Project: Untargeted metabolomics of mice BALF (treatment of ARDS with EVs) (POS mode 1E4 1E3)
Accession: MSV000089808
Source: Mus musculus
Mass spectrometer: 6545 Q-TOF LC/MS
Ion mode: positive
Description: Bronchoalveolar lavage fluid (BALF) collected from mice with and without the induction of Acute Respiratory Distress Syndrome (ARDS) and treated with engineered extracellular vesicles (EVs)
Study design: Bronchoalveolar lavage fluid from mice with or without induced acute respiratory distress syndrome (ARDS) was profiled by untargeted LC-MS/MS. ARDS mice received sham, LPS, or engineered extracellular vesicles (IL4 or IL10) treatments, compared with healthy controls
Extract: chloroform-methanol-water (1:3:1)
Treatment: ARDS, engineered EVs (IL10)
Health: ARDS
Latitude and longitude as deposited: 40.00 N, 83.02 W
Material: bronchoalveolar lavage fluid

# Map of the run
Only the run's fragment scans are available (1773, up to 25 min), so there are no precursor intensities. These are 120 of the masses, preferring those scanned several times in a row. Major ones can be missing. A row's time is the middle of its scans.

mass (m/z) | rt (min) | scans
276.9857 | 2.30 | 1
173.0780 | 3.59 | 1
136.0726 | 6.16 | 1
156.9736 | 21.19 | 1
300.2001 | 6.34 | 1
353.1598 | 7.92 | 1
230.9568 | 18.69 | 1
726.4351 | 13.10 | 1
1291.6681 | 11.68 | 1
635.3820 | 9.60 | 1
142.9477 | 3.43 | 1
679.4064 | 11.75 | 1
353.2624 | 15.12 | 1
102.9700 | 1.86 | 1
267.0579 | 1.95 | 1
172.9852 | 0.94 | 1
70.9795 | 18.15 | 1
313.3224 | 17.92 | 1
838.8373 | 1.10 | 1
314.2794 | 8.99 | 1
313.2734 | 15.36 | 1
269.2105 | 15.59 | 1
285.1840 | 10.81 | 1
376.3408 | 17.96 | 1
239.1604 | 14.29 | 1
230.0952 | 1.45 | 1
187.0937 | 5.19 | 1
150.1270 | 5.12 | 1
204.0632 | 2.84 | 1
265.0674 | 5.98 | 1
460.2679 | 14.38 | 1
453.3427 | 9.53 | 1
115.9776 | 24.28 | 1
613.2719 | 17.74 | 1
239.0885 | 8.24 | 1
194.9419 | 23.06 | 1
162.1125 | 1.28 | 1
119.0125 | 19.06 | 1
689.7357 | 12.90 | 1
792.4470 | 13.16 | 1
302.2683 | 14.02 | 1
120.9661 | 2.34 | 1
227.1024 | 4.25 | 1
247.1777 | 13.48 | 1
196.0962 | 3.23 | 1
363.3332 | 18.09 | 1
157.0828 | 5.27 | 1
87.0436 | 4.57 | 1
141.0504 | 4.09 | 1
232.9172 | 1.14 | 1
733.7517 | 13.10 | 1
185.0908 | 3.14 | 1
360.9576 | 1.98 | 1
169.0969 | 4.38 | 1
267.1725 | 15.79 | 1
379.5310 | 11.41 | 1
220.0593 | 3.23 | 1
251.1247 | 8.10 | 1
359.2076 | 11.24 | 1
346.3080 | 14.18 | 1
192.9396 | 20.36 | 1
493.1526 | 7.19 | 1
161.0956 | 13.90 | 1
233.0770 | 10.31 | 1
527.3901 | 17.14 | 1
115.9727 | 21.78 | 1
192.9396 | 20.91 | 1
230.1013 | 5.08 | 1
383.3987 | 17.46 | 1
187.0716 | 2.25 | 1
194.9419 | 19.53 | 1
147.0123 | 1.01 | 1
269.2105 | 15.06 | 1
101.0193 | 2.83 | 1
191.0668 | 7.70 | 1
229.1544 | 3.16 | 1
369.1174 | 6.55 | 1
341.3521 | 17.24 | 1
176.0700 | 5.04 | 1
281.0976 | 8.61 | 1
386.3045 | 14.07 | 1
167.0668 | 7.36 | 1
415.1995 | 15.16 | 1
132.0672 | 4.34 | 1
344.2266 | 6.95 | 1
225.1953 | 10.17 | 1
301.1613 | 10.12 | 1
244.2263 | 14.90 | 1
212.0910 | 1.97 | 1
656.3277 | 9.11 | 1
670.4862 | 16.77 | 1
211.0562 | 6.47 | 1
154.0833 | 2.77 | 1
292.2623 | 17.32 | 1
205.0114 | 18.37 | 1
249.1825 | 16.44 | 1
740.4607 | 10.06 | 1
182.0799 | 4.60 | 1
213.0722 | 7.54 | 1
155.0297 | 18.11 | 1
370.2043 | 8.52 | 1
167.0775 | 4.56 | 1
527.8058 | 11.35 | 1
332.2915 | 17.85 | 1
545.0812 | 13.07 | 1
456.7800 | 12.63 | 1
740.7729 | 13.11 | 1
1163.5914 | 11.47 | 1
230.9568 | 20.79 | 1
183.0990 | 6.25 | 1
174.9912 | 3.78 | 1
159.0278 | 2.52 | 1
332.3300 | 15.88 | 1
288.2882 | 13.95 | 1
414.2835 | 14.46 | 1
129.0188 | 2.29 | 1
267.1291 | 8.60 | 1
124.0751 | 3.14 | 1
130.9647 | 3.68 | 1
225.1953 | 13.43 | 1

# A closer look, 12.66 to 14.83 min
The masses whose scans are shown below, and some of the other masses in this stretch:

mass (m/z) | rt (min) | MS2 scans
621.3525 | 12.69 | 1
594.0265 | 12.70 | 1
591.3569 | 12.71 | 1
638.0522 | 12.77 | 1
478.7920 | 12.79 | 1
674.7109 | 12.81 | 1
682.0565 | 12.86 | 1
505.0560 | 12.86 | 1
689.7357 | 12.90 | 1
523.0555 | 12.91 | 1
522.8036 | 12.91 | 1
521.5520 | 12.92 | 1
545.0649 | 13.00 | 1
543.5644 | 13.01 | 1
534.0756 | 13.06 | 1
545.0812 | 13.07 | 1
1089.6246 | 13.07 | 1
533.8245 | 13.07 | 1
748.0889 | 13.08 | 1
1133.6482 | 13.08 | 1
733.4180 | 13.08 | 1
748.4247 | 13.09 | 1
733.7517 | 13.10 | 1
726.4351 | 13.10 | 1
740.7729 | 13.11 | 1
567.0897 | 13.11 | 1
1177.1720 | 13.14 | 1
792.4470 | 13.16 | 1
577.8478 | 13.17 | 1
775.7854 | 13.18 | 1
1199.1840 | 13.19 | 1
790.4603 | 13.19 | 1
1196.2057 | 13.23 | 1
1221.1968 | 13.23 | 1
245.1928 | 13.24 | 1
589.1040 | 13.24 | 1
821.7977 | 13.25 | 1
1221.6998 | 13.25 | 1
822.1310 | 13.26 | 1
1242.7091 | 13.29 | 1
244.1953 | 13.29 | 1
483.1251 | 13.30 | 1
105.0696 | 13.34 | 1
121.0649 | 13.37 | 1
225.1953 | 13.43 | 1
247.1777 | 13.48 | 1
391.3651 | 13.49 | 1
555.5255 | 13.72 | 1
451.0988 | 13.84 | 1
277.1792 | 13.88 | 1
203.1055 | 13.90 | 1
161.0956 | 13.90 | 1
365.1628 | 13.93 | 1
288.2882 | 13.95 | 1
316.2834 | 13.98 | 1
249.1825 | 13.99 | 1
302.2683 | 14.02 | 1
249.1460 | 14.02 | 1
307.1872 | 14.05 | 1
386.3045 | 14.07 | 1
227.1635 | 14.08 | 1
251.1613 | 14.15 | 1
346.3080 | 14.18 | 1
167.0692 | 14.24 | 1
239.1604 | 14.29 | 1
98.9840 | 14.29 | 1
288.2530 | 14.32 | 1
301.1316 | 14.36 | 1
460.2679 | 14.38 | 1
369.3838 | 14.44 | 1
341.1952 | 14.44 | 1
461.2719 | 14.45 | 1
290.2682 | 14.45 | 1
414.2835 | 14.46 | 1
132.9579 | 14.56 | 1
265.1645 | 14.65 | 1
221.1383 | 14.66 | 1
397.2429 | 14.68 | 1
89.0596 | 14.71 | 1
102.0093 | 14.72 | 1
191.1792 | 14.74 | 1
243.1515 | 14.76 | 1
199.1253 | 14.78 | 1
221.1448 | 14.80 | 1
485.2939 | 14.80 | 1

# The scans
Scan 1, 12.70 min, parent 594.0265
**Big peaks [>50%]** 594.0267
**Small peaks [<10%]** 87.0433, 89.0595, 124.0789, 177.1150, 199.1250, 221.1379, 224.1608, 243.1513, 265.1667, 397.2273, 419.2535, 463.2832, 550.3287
Not annotated.

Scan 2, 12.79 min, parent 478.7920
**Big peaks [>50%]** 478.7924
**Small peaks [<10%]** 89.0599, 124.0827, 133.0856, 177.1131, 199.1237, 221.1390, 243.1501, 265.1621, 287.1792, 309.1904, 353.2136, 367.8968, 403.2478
No confident match or formula.

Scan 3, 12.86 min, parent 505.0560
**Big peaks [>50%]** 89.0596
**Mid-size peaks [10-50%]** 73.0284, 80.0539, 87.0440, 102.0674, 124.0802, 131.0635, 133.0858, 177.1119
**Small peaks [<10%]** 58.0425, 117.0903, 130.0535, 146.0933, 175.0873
Not annotated.

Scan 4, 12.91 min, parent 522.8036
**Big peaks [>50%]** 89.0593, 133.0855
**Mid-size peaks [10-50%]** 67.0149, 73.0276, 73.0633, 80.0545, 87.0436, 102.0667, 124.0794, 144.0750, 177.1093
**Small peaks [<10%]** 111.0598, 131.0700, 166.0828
Unassigned.

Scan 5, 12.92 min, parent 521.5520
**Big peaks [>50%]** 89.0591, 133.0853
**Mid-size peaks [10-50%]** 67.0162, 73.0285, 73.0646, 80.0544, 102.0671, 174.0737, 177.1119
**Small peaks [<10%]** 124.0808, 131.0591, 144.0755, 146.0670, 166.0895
No confident match or formula.

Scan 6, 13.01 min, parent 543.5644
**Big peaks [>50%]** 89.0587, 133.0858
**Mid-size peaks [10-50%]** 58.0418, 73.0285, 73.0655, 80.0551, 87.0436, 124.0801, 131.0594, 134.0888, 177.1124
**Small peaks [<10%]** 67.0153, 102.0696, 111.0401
Unknown.

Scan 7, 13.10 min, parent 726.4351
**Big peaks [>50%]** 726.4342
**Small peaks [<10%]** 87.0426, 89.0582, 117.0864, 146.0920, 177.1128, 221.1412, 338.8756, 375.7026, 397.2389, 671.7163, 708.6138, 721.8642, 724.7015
Not annotated.

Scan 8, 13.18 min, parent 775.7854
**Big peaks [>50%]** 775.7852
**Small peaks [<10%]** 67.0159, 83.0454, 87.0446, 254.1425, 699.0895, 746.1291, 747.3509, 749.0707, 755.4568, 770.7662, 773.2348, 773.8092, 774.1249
Unknown.

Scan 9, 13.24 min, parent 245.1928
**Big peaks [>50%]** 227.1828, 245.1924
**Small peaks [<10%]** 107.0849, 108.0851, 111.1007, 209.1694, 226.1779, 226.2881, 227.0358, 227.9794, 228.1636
Tentative formulas, best first: C14H29OS+ 0.21. Precursor loses H2O to 227.1828.

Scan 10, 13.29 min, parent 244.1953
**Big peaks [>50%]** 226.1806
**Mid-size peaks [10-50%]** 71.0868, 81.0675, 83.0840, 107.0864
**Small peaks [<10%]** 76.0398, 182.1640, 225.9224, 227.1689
No annotation.

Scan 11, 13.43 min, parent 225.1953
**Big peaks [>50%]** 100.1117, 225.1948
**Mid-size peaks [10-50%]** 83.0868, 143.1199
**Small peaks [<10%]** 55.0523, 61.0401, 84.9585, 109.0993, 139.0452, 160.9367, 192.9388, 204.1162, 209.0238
Tentatively Dicyclohexylurea, O=C(NC1CCCCC1)NC1CCCCC1 (C13H24N2O, [M+H]+). This scan alone may not settle the call.
Chance of each structure for C13H24N2O [M+H]+:
0.54 Dicyclohexylurea, O=C(NC1CCCCC1)NC1CCCCC1
0.46 none of these
Fragment ions:
m/z 225.1948 C13H25N2O+ (precursor)
m/z 100.1117 C6H14N+

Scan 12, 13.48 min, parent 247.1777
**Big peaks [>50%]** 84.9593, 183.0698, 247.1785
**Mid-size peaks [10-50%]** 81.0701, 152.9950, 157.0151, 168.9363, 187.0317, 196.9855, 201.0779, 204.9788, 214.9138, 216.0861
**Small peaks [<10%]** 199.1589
Appears at about the same time as scan 11, and together they fit one molecule, C13H24N2O, as [M+H]+ there and [M+Na]+ here. That would make the ion C13H24N2NaO+.

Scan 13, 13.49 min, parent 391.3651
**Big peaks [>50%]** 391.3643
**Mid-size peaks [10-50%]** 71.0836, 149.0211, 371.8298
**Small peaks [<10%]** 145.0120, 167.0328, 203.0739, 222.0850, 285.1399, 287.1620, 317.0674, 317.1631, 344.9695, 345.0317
Best ion formula, uncertain: C23H48N2NaO+. Another ion of the same compound would help confirm this.

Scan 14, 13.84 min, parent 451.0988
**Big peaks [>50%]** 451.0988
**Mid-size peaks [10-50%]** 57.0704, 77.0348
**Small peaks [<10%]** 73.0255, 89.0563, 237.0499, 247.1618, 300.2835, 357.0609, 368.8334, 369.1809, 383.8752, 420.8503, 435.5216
Best ion formula, uncertain: C22H20NaO9+. Another ion of the same compound would help confirm this.

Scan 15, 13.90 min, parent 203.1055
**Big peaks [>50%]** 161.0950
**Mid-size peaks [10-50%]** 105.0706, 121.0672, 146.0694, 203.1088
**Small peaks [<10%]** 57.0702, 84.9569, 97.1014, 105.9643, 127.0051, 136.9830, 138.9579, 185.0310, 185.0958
Best ion formula, uncertain: C13H15O2+. This scan alone may not settle the call.
Fragment ions:
m/z 185.0958 C13H13O+
m/z 161.0950 C11H13O+
m/z 105.0706 C8H9+
m/z 57.0702 C4H9+

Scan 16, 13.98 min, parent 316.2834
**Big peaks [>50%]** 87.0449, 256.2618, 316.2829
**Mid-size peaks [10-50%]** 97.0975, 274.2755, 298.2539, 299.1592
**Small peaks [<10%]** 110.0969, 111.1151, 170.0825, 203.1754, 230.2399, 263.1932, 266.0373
The ion is C18H38NO3+.
Fragment ions:
m/z 316.2829 C18H38NO3+ (precursor)
m/z 274.2755 C16H36NO2+
m/z 256.2618 C16H34NO+
m/z 110.0969 C7H12N+
m/z 87.0449 C4H7O2+

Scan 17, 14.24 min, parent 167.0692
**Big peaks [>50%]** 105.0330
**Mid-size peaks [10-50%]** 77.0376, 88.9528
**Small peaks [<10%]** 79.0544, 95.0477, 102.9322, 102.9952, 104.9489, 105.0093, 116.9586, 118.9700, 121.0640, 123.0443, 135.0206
[M+H]+ of C9H10O3, probably 2-Hydroxyethyl benzoate, O=C(OCCO)c1ccccc1.
Chance of each structure for C9H10O3 [M+H]+:
0.73 2-Hydroxyethyl benzoate, O=C(OCCO)c1ccccc1
0.27 none of these
Fragment ions:
m/z 123.0443 C7H7O2+
m/z 105.0330 C7H5O+ benzoyl
m/z 95.0477 C6H7O+
m/z 79.0544 C6H7+ (piece *c1ccccc1)
m/z 77.0376 C6H5+ phenyl

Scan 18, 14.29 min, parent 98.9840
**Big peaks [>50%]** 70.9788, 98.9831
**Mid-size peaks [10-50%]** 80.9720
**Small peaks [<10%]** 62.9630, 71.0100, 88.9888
Likely inorganic or metal-containing ion. This scan alone may not settle the call.

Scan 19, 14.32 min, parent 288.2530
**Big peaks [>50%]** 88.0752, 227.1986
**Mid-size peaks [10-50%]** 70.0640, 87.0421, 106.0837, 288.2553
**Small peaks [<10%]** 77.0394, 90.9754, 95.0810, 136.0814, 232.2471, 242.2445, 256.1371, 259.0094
[M+H]+ of C16H33NO3: Lauryl diethanolamide, CCCCCCCCCCCC(=O)N(CCO)CCO, or an isomer much like it. Class: Fatty Acyls. This scan alone may not settle the call.
Chance of each structure for C16H33NO3 [M+H]+:
0.14 Lauryl diethanolamide, CCCCCCCCCCCC(=O)N(CCO)CCO
0.86 none of these
Fragment ions:
m/z 288.2553 C16H34NO3+ (precursor)
m/z 227.1986 C14H27O2+
m/z 88.0752 C4H10NO+
m/z 77.0394 C6H5+
m/z 70.0640 C4H8N+

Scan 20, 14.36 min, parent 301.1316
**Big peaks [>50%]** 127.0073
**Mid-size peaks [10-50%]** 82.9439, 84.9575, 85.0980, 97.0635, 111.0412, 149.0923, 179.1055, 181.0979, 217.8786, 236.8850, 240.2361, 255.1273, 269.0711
Precursor loses CH2O2 to 255.1273.

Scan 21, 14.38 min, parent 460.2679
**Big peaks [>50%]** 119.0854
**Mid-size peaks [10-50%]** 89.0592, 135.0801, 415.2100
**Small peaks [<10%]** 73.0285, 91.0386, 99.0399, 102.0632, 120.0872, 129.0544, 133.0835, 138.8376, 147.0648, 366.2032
Best ion formula, uncertain: C26H38NO6+.
Fragment ions:
m/z 415.2100 C24H31O6+
m/z 147.0648 C6H11O4+
m/z 135.0801 C9H11O+
m/z 119.0854 C9H11+
m/z 91.0386 C3H7O3+
m/z 73.0285 C3H5O2+

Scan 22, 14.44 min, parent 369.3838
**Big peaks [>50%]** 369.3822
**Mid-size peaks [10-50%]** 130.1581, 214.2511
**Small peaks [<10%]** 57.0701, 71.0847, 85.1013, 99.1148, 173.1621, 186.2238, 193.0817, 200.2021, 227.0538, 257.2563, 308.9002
Tentatively 1-octyl-3-tetradecylurea, CCCCCCCCCCCCCCNC(=O)NCCCCCCCC or a related isomer (C23H48N2O, [M+H]+).
Chance of each structure for C23H48N2O [M+H]+:
0.43 1-octyl-3-tetradecylurea, CCCCCCCCCCCCCCNC(=O)NCCCCCCCC
0.57 none of these
Fragment ions:
m/z 369.3822 C23H49N2O+ (precursor)
m/z 257.2563 C15H33N2O+
m/z 214.2511 C14H32N+
m/z 130.1581 C8H20N+
m/z 85.1013 C6H13+
m/z 71.0847 C5H11+
m/z 57.0701 C4H9+

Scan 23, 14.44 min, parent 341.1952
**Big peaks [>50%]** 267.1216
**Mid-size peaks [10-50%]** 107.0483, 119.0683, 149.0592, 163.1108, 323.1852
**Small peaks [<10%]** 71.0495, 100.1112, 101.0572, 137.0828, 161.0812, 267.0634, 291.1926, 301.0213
C18H29O6+; most likely C18H28O6 as [M+H]+. No structure assigned.
Chance of each structure for C18H28O6 [M+H]+:
0.21 CC(C)(C)c1cc(CCC(=O)OCC(CO)(CO)CO)ccc1O (in silico)
0.79 none of these
Fragment ions:
m/z 323.1852 C18H27O5+
m/z 267.1216 C14H19O5+
m/z 163.1108 C11H15O+
m/z 161.0812 C7H13O4+
m/z 149.0592 C9H9O2+
m/z 107.0483 C7H7O+
m/z 71.0495 C4H7O+

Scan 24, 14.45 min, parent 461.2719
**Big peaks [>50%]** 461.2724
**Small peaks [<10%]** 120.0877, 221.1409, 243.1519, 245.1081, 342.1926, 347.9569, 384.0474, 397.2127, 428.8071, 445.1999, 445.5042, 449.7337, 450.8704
Best ion formula, uncertain: C26H38NO6+. What was isolated is the M+1 isotope of that ion.

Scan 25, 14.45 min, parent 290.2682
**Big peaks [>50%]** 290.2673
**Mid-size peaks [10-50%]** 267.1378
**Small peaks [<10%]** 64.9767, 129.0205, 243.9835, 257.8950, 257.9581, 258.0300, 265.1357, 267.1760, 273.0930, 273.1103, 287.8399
Best ion formula, uncertain: C16H36NO3+. This scan alone may not settle the call.

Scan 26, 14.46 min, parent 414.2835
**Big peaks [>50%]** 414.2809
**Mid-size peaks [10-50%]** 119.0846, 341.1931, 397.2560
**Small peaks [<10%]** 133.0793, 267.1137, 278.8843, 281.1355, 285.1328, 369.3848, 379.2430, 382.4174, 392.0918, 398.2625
Tentative formulas, best first: C22H40NO6+ 0.79. Top candidate: [M+NH4]+ of C22H36O6. If C22H40NO6+: peaks explained: 397.2560 C22H37O6+, 341.1931 C18H29O6+, 285.1328 C14H21O6+, 119.0846 C9H11+. Precursor loses NH3 to 397.2560.

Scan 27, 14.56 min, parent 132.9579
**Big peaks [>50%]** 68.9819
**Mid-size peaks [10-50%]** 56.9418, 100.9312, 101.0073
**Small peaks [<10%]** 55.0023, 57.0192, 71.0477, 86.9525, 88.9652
Likely inorganic or metal-containing ion.

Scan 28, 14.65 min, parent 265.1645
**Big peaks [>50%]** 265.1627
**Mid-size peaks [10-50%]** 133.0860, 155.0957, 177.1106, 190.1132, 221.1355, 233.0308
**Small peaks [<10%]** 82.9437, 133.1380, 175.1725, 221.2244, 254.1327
Best ion formula, uncertain: C12H25O6+.

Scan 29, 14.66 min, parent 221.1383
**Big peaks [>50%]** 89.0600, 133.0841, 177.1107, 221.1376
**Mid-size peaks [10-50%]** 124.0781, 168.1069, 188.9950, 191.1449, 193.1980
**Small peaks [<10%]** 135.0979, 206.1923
C10H21O5+; most likely C10H20O5 as [M+H]+. No structure assigned.

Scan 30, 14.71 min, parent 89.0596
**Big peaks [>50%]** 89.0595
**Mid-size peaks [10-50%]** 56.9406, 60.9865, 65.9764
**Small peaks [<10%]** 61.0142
Best ion formula, uncertain: C4H9O2+.

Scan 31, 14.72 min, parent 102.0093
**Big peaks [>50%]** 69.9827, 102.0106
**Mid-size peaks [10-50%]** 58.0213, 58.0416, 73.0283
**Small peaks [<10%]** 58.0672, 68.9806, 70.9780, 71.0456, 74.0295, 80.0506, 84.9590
Likely inorganic or metal-containing ion. This scan alone may not settle the call.

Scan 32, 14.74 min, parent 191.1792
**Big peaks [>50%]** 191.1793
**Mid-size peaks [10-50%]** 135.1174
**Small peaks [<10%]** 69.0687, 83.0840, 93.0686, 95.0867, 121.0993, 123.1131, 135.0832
The ion is C14H23+. This scan alone may not settle the call.
Fragment ions:
m/z 191.1793 C14H23+ (precursor)
m/z 135.1174 C10H15+
m/z 69.0687 C5H9+

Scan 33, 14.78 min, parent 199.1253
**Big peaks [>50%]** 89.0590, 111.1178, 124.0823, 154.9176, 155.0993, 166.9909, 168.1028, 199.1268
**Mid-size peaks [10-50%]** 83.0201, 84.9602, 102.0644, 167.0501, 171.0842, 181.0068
No confident match or formula.

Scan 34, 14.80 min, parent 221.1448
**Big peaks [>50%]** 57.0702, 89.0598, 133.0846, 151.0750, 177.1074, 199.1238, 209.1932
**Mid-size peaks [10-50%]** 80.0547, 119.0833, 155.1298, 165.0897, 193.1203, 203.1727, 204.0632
Not annotated.

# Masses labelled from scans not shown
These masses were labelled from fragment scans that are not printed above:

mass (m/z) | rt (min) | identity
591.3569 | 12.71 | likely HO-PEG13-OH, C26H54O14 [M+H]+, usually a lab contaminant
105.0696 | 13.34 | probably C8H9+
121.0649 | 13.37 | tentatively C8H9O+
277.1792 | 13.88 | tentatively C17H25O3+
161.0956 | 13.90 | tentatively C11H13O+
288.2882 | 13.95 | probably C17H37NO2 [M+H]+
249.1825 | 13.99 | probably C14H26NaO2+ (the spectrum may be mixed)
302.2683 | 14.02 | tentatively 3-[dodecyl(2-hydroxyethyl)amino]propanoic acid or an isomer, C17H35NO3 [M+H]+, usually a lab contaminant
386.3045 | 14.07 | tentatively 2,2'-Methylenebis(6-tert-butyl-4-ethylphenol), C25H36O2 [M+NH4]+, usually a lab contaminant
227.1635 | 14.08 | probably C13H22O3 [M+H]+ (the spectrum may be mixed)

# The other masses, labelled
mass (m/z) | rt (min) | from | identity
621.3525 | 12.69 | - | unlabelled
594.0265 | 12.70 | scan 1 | unlabelled
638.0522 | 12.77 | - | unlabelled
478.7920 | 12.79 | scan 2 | unlabelled
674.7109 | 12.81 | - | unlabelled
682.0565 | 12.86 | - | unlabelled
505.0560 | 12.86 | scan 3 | unlabelled
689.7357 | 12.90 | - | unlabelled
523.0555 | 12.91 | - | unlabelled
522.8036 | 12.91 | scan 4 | unlabelled
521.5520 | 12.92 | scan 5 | unlabelled
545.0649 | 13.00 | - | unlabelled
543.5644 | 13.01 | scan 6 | unlabelled
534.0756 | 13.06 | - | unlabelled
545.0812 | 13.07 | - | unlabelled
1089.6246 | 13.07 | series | likely a PEG-type polymer or detergent, in a series 44.026 Da apart in neutral mass
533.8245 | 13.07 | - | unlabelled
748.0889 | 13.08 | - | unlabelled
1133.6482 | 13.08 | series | likely a PEG-type polymer or detergent, in a series 44.026 Da apart in neutral mass
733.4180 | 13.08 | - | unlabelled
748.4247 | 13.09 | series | likely a PEG-type polymer or detergent, in a series 44.026 Da apart in neutral mass
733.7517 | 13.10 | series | likely a PEG-type polymer or detergent, in a series 44.026 Da apart in neutral mass
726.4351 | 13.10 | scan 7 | unlabelled
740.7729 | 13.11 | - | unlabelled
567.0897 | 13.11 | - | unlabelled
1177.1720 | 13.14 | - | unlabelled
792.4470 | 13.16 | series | likely a PEG-type polymer or detergent, in a series 44.026 Da apart in neutral mass
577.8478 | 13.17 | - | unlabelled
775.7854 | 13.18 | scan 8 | unlabelled
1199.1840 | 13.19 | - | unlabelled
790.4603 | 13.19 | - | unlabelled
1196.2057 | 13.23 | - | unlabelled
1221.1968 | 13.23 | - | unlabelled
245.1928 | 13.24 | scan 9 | unlabelled
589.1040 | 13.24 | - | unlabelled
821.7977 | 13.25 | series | likely a PEG-type polymer or detergent, in a series 44.026 Da apart in neutral mass
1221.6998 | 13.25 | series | likely a PEG-type polymer or detergent, in a series 44.026 Da apart in neutral mass
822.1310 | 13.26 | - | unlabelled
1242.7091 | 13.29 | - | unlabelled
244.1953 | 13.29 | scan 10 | unlabelled
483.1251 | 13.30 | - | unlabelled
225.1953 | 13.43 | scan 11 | tentatively Dicyclohexylurea, C13H24N2O [M+H]+, usually a lab contaminant
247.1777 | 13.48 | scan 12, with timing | probably [M+Na]+ of the molecule that gives 225.1953 (tentatively Dicyclohexylurea), usually a lab contaminant
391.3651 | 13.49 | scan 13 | tentatively C23H48N2NaO+
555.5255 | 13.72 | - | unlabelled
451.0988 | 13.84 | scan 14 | tentatively C22H20NaO9+
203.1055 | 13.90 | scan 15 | tentatively C13H15O2+
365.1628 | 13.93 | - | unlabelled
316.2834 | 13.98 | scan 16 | C18H38NO3+
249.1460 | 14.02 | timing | probably [M+Na]+ of the molecule that gives 227.1635 (C13H22O3)
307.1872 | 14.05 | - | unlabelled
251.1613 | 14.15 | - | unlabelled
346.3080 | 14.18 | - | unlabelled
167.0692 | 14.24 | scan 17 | likely 2-Hydroxyethyl benzoate, C9H10O3 [M+H]+, usually a lab contaminant
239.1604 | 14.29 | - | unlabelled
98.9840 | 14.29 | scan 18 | probably an inorganic or metal-containing ion
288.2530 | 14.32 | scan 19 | likely Lauryl diethanolamide or an isomer, C16H33NO3 [M+H]+, usually a lab contaminant
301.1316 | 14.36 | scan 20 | unlabelled
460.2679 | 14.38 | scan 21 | tentatively C26H38NO6+
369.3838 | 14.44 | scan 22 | tentatively 1-octyl-3-tetradecylurea or an isomer, C23H48N2O [M+H]+, usually a lab contaminant
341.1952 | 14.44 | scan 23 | probably C18H28O6 [M+H]+
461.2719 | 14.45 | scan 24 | perhaps an isotope peak of C26H38NO6+
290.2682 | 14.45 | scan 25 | tentatively C16H36NO3+
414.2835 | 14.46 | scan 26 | unlabelled
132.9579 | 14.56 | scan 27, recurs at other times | probably an inorganic or metal-containing ion (perhaps background, or a peak's tail)
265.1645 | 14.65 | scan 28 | tentatively C12H25O6+
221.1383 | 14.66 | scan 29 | probably C10H20O5 [M+H]+
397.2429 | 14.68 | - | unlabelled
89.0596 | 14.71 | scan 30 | tentatively C4H9O2+
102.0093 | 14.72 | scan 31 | probably an inorganic or metal-containing ion
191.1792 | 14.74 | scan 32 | probably C14H23+
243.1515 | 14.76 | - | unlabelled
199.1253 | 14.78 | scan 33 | unlabelled
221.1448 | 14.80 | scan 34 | unlabelled
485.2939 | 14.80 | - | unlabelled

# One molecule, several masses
- At 13.43 min, 2 masses probably come from one molecule, tentatively Dicyclohexylurea (C13H24N2O), usually a lab contaminant: 225.1953 [M+H]+ and 247.1777 [M+Na]+.
- At 14.08 min, 2 masses probably come from one molecule, C13H22O3: 227.1635 [M+H]+ and 249.1460 [M+Na]+.